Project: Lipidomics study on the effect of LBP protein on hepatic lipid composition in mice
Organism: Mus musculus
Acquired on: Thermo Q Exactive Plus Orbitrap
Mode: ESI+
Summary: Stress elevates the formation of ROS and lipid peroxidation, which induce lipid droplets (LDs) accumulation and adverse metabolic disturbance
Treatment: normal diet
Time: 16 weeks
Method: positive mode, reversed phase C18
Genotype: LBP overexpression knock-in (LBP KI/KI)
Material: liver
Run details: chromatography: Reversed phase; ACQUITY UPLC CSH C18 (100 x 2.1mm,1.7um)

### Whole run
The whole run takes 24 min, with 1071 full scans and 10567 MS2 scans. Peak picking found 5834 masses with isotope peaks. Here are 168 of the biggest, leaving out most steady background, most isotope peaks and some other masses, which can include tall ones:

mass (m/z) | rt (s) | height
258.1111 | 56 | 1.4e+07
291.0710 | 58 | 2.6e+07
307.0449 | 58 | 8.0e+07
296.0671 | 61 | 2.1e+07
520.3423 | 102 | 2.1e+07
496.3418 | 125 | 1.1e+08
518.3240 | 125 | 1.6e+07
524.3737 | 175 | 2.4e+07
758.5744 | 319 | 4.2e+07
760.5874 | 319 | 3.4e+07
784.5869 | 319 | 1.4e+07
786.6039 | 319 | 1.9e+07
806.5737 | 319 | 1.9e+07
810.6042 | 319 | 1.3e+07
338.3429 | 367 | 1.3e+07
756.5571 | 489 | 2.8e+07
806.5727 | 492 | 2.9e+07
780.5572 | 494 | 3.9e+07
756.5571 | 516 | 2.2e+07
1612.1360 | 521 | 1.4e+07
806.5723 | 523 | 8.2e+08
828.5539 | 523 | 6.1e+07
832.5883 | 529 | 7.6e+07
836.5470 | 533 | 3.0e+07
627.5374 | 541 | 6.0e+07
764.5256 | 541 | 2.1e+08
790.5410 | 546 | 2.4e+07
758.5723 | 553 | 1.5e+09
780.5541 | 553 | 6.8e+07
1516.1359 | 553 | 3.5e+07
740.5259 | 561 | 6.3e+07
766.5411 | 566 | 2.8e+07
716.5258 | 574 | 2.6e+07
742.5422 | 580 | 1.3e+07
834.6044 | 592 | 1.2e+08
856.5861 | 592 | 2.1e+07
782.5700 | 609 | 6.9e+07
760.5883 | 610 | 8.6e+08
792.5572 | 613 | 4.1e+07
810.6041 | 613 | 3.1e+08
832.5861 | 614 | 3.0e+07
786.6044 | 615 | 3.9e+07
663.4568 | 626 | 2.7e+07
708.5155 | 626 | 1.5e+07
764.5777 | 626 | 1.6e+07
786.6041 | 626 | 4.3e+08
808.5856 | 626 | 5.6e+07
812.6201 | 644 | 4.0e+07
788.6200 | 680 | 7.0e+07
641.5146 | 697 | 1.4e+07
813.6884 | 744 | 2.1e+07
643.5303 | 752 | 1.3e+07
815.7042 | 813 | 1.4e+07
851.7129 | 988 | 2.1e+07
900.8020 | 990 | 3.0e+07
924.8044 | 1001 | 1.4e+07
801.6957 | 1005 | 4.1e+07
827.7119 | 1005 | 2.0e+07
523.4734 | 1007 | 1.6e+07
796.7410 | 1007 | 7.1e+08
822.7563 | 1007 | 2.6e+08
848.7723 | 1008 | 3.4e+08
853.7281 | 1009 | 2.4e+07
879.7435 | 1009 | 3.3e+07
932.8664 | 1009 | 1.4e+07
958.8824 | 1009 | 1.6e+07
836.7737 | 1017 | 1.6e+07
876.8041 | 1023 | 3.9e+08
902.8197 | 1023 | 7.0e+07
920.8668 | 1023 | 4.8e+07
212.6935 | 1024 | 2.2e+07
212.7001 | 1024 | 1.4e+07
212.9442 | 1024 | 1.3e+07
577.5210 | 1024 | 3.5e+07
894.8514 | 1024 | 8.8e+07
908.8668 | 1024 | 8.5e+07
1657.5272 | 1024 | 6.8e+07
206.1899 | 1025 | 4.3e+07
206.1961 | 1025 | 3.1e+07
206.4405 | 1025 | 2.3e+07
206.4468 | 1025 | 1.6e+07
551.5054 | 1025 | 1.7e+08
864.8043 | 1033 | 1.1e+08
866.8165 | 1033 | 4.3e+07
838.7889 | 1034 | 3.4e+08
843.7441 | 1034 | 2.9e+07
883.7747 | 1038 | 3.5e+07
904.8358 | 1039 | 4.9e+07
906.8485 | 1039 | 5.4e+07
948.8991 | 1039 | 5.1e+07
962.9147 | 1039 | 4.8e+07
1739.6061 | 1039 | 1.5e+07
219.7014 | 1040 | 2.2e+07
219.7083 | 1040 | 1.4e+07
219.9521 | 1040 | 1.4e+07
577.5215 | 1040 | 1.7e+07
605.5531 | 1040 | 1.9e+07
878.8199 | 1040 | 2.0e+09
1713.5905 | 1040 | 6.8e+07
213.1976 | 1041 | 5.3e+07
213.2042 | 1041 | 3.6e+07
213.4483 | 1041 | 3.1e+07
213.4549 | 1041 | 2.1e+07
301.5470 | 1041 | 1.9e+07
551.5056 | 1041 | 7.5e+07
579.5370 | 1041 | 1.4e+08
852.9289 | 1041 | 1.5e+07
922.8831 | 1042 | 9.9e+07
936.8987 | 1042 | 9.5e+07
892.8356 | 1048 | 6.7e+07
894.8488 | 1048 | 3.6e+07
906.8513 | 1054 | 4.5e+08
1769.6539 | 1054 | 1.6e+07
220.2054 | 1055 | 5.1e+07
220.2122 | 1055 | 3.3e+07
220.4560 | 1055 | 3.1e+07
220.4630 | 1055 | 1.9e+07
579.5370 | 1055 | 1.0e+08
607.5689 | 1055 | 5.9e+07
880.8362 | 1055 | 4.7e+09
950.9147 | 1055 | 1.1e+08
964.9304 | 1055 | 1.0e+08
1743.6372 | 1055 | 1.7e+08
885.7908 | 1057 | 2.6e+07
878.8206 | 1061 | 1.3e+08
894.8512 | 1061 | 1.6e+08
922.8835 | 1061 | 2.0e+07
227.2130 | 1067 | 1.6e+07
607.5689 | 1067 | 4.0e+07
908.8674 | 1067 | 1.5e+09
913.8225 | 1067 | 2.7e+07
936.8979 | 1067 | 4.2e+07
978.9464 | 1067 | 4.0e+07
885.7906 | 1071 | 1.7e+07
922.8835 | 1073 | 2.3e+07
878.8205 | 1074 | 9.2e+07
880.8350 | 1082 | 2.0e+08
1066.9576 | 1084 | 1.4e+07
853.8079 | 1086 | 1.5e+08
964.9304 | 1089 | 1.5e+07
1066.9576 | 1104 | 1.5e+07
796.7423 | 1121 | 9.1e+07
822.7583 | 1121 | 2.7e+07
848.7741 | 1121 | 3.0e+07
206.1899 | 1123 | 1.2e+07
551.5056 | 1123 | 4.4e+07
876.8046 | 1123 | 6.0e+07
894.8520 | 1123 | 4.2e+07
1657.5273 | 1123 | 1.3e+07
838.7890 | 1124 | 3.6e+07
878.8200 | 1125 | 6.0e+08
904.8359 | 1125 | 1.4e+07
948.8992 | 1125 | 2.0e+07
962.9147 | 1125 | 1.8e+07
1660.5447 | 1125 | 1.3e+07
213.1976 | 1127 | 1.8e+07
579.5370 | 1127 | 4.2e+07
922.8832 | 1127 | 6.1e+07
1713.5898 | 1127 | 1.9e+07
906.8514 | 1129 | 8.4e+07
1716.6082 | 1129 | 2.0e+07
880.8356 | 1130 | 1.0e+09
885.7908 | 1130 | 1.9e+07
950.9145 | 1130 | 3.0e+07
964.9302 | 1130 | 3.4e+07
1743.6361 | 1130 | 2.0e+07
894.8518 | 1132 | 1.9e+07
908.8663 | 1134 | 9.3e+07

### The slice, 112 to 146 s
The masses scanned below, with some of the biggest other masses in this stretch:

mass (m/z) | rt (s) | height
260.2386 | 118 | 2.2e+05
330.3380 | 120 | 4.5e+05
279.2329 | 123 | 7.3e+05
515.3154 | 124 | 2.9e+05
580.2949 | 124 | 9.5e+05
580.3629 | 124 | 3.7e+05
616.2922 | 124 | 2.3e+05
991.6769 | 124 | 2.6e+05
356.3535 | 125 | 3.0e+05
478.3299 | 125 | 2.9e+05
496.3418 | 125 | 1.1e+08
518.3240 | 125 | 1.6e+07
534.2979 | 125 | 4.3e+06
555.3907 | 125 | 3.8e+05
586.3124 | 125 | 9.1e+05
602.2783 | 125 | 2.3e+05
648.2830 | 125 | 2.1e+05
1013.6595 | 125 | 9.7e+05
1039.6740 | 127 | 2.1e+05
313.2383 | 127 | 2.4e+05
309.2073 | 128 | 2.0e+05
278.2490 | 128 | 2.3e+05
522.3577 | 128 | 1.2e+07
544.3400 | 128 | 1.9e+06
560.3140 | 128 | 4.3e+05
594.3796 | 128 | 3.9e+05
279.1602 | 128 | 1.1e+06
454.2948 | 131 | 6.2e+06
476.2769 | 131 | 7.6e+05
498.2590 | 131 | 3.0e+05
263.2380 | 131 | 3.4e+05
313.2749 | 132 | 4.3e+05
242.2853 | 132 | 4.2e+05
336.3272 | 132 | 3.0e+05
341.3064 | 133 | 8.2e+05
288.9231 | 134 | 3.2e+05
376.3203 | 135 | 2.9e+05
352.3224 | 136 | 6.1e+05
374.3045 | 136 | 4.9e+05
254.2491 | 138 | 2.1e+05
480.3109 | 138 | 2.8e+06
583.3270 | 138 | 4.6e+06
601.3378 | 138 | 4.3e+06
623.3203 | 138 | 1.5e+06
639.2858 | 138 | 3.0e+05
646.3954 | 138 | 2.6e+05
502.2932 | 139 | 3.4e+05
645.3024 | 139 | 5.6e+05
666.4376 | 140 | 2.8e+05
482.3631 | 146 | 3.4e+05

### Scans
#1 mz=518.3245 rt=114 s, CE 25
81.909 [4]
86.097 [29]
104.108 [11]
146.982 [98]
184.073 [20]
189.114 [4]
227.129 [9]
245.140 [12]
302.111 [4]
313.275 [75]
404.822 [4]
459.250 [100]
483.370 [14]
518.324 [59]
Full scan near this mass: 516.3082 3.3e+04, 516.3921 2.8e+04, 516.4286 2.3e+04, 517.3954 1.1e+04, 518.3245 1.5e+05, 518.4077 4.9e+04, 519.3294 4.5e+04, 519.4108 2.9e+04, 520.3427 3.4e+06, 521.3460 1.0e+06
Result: Ion formula C24H50NNaO7P+; adduct and structure open.

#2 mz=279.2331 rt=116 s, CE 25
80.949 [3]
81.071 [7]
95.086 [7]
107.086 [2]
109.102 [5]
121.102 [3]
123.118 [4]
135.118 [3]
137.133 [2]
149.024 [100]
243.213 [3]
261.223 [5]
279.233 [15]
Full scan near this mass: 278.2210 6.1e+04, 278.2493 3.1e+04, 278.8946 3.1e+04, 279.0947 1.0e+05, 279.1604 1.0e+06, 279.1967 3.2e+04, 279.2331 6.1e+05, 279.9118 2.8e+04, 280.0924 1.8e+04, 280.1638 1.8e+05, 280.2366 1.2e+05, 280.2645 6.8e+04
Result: Ion formula C18H31O2+; adduct and structure open. May be an in-source fragment. Some main peaks are unassigned, so the spectrum may be mixed. The spectrum may be mixed.

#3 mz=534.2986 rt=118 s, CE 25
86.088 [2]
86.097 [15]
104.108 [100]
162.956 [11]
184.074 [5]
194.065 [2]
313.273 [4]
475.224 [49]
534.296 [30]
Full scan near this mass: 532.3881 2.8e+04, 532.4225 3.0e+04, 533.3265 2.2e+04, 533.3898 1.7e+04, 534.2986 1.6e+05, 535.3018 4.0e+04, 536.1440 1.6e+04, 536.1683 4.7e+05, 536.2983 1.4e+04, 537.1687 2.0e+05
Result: Appears at about the same time as scan 1, and the two masses fit one molecule, C24H50NO7P, as [M+Na]+ there and [M+K]+ here. Likely the lipid LPC 16:0 (C24H50NO7P, [M+K]+). Estimated probability 0.81.
Fragment ions: 534.296: C24H50KNO7P+ (precursor) | 162.956: C2H5KO4P+ | 104.108: C5H14NO+ | 86.097: C5H12N+

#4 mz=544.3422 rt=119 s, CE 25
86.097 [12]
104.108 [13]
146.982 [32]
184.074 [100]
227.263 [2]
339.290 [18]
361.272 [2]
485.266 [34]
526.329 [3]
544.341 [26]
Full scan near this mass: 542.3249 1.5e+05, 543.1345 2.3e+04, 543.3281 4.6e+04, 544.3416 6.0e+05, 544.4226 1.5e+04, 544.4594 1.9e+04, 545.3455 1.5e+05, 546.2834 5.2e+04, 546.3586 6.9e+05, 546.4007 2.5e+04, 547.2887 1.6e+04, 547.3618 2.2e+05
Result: Best ion formula, uncertain: C26H52NNaO7P+. This ion alone may not settle the call. Estimated probability 0.79.
Fragment ions: 544.341: C26H52NNaO7P+ (precursor) | 339.290: C19H40NaO3+ | 146.982: C2H5NaO4P+ | 104.108: C5H14NO+ | 86.097: C5H12N+

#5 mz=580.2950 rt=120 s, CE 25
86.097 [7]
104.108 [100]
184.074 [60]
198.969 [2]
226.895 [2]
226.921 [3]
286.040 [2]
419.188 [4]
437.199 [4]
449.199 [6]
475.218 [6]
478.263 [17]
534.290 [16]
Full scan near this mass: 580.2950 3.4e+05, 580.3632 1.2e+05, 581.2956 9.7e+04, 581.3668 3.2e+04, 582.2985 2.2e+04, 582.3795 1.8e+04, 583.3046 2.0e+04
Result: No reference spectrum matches. Formula candidates: C33H42NO8+ 0.24. Small ions: 104.108 C5H14NO+, 86.097 C5H12N+. Often a marker: 104.108 (choline); isomers are possible.

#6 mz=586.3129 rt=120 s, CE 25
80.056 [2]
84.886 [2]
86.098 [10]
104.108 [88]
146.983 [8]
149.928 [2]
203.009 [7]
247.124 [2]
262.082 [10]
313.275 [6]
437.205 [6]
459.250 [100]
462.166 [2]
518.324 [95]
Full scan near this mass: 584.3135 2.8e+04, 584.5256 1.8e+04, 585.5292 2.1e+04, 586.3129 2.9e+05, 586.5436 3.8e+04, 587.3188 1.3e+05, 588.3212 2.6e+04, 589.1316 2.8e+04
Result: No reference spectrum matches. Formula: undetermined. Small ions: 104.108 C5H14NO+, 86.098 C5H12N+. Often a marker: 104.108 (choline); isomers are possible.

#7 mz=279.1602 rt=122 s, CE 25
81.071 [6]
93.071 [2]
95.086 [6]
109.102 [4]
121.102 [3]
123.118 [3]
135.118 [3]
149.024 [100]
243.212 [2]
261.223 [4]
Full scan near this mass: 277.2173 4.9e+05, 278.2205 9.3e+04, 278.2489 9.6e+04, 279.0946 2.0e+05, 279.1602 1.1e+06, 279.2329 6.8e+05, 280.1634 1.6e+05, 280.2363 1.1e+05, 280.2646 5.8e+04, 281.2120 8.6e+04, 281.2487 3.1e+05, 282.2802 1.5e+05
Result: C16H23O4+; most likely C16H22O4 as [M+H]+. No structure assigned. Estimated probability 0.96.
Fragment ions: 149.024: C8H5O3+ | 109.102: C8H13+ | 95.086: C7H11+ | 81.071: C6H9+

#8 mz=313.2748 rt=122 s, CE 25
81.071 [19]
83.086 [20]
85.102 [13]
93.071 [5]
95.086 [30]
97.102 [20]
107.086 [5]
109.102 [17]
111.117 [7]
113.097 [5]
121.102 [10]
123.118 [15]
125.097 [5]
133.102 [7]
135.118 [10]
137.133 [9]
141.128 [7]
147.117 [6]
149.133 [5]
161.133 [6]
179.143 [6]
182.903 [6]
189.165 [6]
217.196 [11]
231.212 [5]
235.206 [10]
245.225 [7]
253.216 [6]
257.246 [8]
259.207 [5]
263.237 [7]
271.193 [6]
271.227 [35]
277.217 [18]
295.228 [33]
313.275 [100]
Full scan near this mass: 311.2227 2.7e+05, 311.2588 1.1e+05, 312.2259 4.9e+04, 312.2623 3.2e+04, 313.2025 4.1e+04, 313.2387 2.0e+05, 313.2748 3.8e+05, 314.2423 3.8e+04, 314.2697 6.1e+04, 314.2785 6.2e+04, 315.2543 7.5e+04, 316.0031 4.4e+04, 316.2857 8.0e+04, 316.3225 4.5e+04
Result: Ion formula C19H37O3+; adduct and structure open. Estimated probability 0.99.
Fragment ions: 313.275: C19H37O3+ (precursor) | 231.212: C17H27+ | 161.133: C12H17+ | 149.133: C11H17+ | 147.117: C11H15+ | 141.128: C9H17O+ | 137.133: C10H17+ | 135.118: C10H15+ | 133.102: C10H13+ | 125.097: C8H13O+ | 123.118: C9H15+ | 121.102: C9H13+ | 113.097: C7H13O+ | 111.117: C8H15+ | 109.102: C8H13+ | 107.086: C8H11+ | 97.102: C7H13+ | 95.086: C7H11+ | 93.071: C7H9+ | 85.102: C6H13+ | 83.086: C6H11+ | 81.071: C6H9+

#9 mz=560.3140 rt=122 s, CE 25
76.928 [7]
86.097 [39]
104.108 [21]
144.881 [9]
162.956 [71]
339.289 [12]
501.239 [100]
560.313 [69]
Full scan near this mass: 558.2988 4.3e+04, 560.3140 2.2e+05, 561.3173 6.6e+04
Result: Elutes with scan 4, and together they fit one molecule, C26H52NO7P, as [M+Na]+ there and [M+K]+ here. That would make the ion C26H52KNO7P+.
Fragment ions: 560.313: C26H52KNO7P+ (precursor) | 162.956: C2H5KO4P+ | 104.108: C5H14NO+ | 86.097: C5H12N+

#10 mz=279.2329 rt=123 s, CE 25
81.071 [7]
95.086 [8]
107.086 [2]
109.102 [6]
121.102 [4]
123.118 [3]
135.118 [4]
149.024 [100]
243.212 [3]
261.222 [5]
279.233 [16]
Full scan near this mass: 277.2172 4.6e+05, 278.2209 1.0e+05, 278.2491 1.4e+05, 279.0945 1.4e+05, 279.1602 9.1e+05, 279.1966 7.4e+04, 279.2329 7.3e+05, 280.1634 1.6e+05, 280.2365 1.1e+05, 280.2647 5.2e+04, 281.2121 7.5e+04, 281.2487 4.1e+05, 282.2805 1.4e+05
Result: Ion formula C18H31O2+; adduct and structure open. Some main peaks are unassigned, so the spectrum may be mixed. The spectrum may be mixed.

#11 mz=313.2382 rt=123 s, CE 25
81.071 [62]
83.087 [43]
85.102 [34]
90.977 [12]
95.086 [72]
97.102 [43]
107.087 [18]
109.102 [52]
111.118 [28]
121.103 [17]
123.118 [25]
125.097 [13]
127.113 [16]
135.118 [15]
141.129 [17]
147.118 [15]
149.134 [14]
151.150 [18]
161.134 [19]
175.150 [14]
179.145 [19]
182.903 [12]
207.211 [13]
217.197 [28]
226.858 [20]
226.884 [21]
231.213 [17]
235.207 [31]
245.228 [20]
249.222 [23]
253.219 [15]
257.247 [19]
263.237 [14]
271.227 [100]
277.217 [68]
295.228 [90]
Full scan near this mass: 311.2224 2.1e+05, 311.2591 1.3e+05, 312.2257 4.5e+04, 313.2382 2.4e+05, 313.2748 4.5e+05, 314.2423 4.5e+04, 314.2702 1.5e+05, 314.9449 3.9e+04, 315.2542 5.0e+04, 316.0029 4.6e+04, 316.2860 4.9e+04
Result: Ion formula C18H33O4+; adduct and structure open. A better scan would help confirm this. Estimated probability 0.96. The spectrum may be mixed.
Fragment ions: 253.219: C16H29O2+ loss of C2H4O2 | 235.207: C16H27O+ loss of C2H6O3 | 231.213: C17H27+ | 217.197: C16H25+ | 179.145: C12H19O+ | 161.134: C12H17+ | 151.150: C11H19+ | 149.134: C11H17+ | 147.118: C11H15+ | 141.129: C9H17O+ | 135.118: C10H15+ | 127.113: C8H15O+ | 125.097: C8H13O+ | 123.118: C9H15+ | 121.103: C9H13+ | 111.118: C8H15+ | 109.102: C8H13+ | 107.087: C8H11+ | 97.102: C7H13+ | 95.086: C7H11+ | 85.102: C6H13+ | 83.087: C6H11+ | 81.071: C6H9+

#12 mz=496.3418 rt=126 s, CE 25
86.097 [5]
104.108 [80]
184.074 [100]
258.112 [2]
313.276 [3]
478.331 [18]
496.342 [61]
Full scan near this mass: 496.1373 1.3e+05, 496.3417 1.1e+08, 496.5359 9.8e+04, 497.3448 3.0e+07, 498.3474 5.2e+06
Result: Appears at about the same time as scan 3, and the two masses fit one molecule, C24H50NO7P, as [M+K]+ there and [M+H]+ here. Level 3: LPC 16:0 | C24H50NO7P | [M+H]+.
Fragment ions: 496.342: C24H51NO7P+ (precursor) | 184.074: C5H15NO4P+ | 104.108: C5H14NO+ | 86.097: C5H12N+

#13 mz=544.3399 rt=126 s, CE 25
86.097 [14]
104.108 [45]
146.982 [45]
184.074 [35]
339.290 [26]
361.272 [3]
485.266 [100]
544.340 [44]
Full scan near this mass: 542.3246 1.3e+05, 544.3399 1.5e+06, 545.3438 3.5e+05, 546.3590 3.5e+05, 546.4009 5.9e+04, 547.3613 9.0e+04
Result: Ion formula C26H52NNaO7P+; adduct and structure open. Estimated probability 1.00.
Fragment ions: 544.340: C26H52NNaO7P+ (precursor) | 339.290: C19H40NaO3+ | 146.982: C2H5NaO4P+ | 104.108: C5H14NO+ | 86.097: C5H12N+

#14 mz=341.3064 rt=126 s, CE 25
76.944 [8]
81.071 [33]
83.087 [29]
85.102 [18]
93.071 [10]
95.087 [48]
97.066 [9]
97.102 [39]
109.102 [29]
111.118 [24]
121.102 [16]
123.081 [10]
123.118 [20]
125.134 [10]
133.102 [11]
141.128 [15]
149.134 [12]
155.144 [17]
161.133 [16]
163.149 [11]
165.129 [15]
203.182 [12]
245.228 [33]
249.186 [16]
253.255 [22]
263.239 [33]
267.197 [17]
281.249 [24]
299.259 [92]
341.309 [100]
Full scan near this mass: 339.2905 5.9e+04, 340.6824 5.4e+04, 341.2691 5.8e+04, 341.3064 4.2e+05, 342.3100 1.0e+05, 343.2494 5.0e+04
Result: C21H41O3+; most likely C21H40O3 as [M+H]+. No structure assigned. Estimated probability 0.83.
Fragment ions: 341.309: C21H41O3+ (precursor) | 281.249: C18H33O2+ loss of C3H8O | 263.239: C18H31O+ | 253.255: C17H33O+ loss of C4H8O2 | 245.228: C18H29+ | 165.129: C11H17O+ | 163.149: C12H19+ | 161.133: C12H17+ | 155.144: C10H19O+ | 149.134: C11H17+ | 141.128: C9H17O+ | 133.102: C10H13+ | 125.134: C9H17+ | 123.118: C9H15+ | 123.081: C8H11O+ | 121.102: C9H13+ | 111.118: C8H15+ | 109.102: C8H13+ | 97.102: C7H13+ | 97.066: C6H9O+ | 95.087: C7H11+ | 93.071: C7H9+ | 85.102: C6H13+ | 83.087: C6H11+ | 81.071: C6H9+

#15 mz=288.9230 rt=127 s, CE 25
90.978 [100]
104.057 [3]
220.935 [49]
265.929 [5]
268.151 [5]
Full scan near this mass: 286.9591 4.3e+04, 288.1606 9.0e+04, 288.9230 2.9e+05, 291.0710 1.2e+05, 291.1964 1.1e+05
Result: Reads as inorganic or metal-containing ion. Estimated probability 0.65.

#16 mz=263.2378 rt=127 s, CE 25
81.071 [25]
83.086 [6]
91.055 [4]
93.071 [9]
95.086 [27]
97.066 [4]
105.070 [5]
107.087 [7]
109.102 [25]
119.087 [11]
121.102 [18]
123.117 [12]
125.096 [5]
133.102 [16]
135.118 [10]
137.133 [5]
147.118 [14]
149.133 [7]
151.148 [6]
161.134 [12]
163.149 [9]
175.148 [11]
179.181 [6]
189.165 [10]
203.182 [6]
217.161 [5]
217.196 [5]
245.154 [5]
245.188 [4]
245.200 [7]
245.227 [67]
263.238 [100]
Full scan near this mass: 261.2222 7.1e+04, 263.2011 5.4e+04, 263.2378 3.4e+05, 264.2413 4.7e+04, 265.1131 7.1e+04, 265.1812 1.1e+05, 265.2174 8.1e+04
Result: Ion formula C18H31O+; adduct and structure open. Estimated probability 1.00.
Fragment ions: 263.238: C18H31O+ (precursor) | 203.182: C15H23+ loss of C3H8O | 189.165: C14H21+ loss of C4H10O | 179.181: C13H23+ loss of C5H8O | 163.149: C12H19+ | 161.134: C12H17+ | 149.133: C11H17+ | 147.118: C11H15+ | 137.133: C10H17+ | 135.118: C10H15+ | 133.102: C10H13+ | 123.117: C9H15+ | 121.102: C9H13+ | 119.087: C9H11+ | 109.102: C8H13+ | 107.087: C8H11+ | 105.070: C8H9+ | 97.066: C6H9O+ | 95.086: C7H11+ | 93.071: C7H9+ | 91.055: C7H7+ | 83.086: C6H11+ | 81.071: C6H9+

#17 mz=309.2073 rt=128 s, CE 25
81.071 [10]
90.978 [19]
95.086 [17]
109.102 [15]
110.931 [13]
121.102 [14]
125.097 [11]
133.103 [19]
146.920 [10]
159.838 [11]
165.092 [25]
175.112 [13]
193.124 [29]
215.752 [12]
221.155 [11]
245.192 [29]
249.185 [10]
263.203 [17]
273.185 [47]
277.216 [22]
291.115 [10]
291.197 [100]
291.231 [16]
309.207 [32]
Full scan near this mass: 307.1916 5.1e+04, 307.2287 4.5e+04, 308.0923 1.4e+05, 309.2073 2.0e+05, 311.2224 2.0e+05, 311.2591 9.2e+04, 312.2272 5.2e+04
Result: Ion formula C18H29O4+; adduct and structure open.

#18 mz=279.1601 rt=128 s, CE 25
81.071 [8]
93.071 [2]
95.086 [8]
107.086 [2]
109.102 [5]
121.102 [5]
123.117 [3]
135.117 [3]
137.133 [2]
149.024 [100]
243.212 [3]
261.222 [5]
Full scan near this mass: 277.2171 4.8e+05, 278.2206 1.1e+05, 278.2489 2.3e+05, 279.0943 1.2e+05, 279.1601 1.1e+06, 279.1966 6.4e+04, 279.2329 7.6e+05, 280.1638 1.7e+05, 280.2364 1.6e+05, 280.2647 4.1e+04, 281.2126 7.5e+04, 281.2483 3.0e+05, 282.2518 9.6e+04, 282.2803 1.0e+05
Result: C16H23O4+; most likely C16H22O4 as [M+H]+. No structure assigned. Estimated probability 1.00.
Fragment ions: 149.024: C8H5O3+ | 121.102: C9H13+ | 109.102: C8H13+ | 95.086: C7H11+ | 81.071: C6H9+

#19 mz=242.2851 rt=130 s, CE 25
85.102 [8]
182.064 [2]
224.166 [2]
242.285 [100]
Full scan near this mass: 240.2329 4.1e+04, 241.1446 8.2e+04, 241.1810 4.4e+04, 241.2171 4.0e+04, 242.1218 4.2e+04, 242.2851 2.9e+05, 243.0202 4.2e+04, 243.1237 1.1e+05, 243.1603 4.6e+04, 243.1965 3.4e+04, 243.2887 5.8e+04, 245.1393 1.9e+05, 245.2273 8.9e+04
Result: Ion formula C16H36N+; adduct and structure open. Estimated probability 1.00. Class: Organonitrogen compounds.
Fragment ions: 242.285: C16H36N+ (precursor) | 85.102: C6H13+

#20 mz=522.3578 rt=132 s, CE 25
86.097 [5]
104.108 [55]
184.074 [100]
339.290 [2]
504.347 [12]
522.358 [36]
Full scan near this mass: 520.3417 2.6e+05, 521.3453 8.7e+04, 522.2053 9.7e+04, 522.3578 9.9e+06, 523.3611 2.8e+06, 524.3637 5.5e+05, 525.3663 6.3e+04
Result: This mass peaks at the same time as that of scan 4, and together they fit one molecule, C26H52NO7P, as [M+Na]+ there and [M+H]+ here. [M+H]+ of LPC 18:1, C26H52NO7P (rule-based lipid annotation). Double-bond position and branching are not determined.
Fragment ions: 522.358: C26H53NO7P+ (precursor) | 184.074: C5H15NO4P+ | 104.108: C5H14NO+ | 86.097: C5H12N+

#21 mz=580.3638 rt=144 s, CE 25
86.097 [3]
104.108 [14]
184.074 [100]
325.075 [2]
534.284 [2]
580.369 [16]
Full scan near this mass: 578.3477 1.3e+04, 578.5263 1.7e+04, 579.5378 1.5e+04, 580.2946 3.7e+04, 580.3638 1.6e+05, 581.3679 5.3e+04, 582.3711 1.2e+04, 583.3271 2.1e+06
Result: C28H55NO9P+; most likely C28H54NO9P as [M+H]+. No structure assigned. Estimated probability 0.91. Class: Glycerophospholipids.
Fragment ions: 580.369: C28H55NO9P+ (precursor) | 184.074: C5H15NO4P+ | 104.108: C5H14NO+

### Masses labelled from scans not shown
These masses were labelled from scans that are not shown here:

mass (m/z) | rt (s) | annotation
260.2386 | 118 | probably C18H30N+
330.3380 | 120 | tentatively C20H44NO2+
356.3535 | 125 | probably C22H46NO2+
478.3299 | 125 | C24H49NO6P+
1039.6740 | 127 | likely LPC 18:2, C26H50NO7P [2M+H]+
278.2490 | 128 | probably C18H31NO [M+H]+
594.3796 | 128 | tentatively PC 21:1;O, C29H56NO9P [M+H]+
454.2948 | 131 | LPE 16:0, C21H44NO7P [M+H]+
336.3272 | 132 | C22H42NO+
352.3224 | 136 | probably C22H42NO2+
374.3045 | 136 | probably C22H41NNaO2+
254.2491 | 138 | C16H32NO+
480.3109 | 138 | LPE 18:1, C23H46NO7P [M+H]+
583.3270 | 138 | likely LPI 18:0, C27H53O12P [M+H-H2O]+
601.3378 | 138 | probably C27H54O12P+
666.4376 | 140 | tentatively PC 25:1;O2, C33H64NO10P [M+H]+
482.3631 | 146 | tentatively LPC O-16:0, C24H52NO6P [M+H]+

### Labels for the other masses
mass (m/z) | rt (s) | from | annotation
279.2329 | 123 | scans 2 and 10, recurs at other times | probably C18H31O2+ (the spectrum may be mixed) (perhaps background, or a peak's tail)
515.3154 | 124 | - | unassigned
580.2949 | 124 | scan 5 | unassigned
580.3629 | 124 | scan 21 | probably C28H54NO9P [M+H]+
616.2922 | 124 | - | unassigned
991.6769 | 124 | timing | probably [2M+H]+ of the molecule that gives 496.3418 (LPC 16:0)
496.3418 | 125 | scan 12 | LPC 16:0, C24H50NO7P [M+H]+
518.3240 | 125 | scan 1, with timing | probably [M+Na]+ of the molecule that gives 496.3418 (LPC 16:0)
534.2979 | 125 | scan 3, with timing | probably [M+K]+ of the molecule that gives 496.3418 (LPC 16:0)
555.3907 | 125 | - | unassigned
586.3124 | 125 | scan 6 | unassigned
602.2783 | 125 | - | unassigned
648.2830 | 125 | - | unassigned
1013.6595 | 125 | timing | probably [2M+Na]+ of the molecule that gives 496.3418 (LPC 16:0)
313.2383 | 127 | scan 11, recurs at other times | probably C18H33O4+ (the spectrum may be mixed) (perhaps background, or a peak's tail)
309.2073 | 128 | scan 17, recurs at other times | probably C18H29O4+ (perhaps background, or a peak's tail)
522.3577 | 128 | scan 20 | LPC 18:1, C26H52NO7P [M+H]+
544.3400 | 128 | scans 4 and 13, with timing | probably [M+Na]+ of the molecule that gives 522.3577 (LPC 18:1)
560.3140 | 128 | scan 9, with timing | probably [M+K]+ of the molecule that gives 522.3577 (LPC 18:1)
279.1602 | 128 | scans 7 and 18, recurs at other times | probably C16H22O4 [M+H]+ (perhaps background, or a peak's tail)
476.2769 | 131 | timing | probably [M+Na]+ of the molecule that gives 454.2948 (LPE 16:0)
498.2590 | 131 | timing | probably [M+2Na-H]+ of the molecule that gives 454.2948 (LPE 16:0)
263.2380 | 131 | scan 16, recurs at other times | C18H31O+ (perhaps background, or a peak's tail)
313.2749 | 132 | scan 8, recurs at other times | C19H37O3+ (perhaps background, or a peak's tail)
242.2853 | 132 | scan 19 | C16H36N+
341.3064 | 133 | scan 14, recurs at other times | probably C21H40O3 [M+H]+ (perhaps background, or a peak's tail)
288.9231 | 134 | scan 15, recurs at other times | probably an inorganic or metal-containing ion (perhaps background, or a peak's tail)
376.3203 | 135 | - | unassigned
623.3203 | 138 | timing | probably [M+Na]+ of the molecule that gives 601.3378 (C27H53O12P)
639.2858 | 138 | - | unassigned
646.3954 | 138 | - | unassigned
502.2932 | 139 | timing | probably [M+Na]+ of the molecule that gives 480.3109 (LPE 18:1)
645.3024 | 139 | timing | probably [M+2Na-H]+ of the molecule that gives 583.3270 (likely LPI 18:0)

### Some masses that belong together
- At 125 s, 5 masses probably come from one molecule, LPC 16:0 (C24H50NO7P): 496.3418 [M+H]+, 518.3240 [M+Na]+, 534.2979 [M+K]+, 991.6769 [2M+H]+ and 1013.6595 [2M+Na]+.
- At 128 s, 3 masses probably come from one molecule, LPC 18:1 (C26H52NO7P): 522.3577 [M+H]+, 544.3400 [M+Na]+ and 560.3140 [M+K]+.
- At 131 s, 3 masses probably come from one molecule, LPE 16:0 (C21H44NO7P): 454.2948 [M+H]+, 476.2769 [M+Na]+ and 498.2590 [M+2Na-H]+.
- At 138 s, 2 masses probably come from one molecule, LPE 18:1 (C23H46NO7P): 480.3109 [M+H]+ and 502.2932 [M+Na]+.
- At 138 s, 2 masses probably come from one molecule, likely LPI 18:0 (C27H53O12P): 583.3270 [M+H-H2O]+ and 645.3024 [M+2Na-H]+.
- At 138 s, 2 masses probably come from one molecule, C27H53O12P: 601.3378 [M+H]+ and 623.3203 [M+Na]+.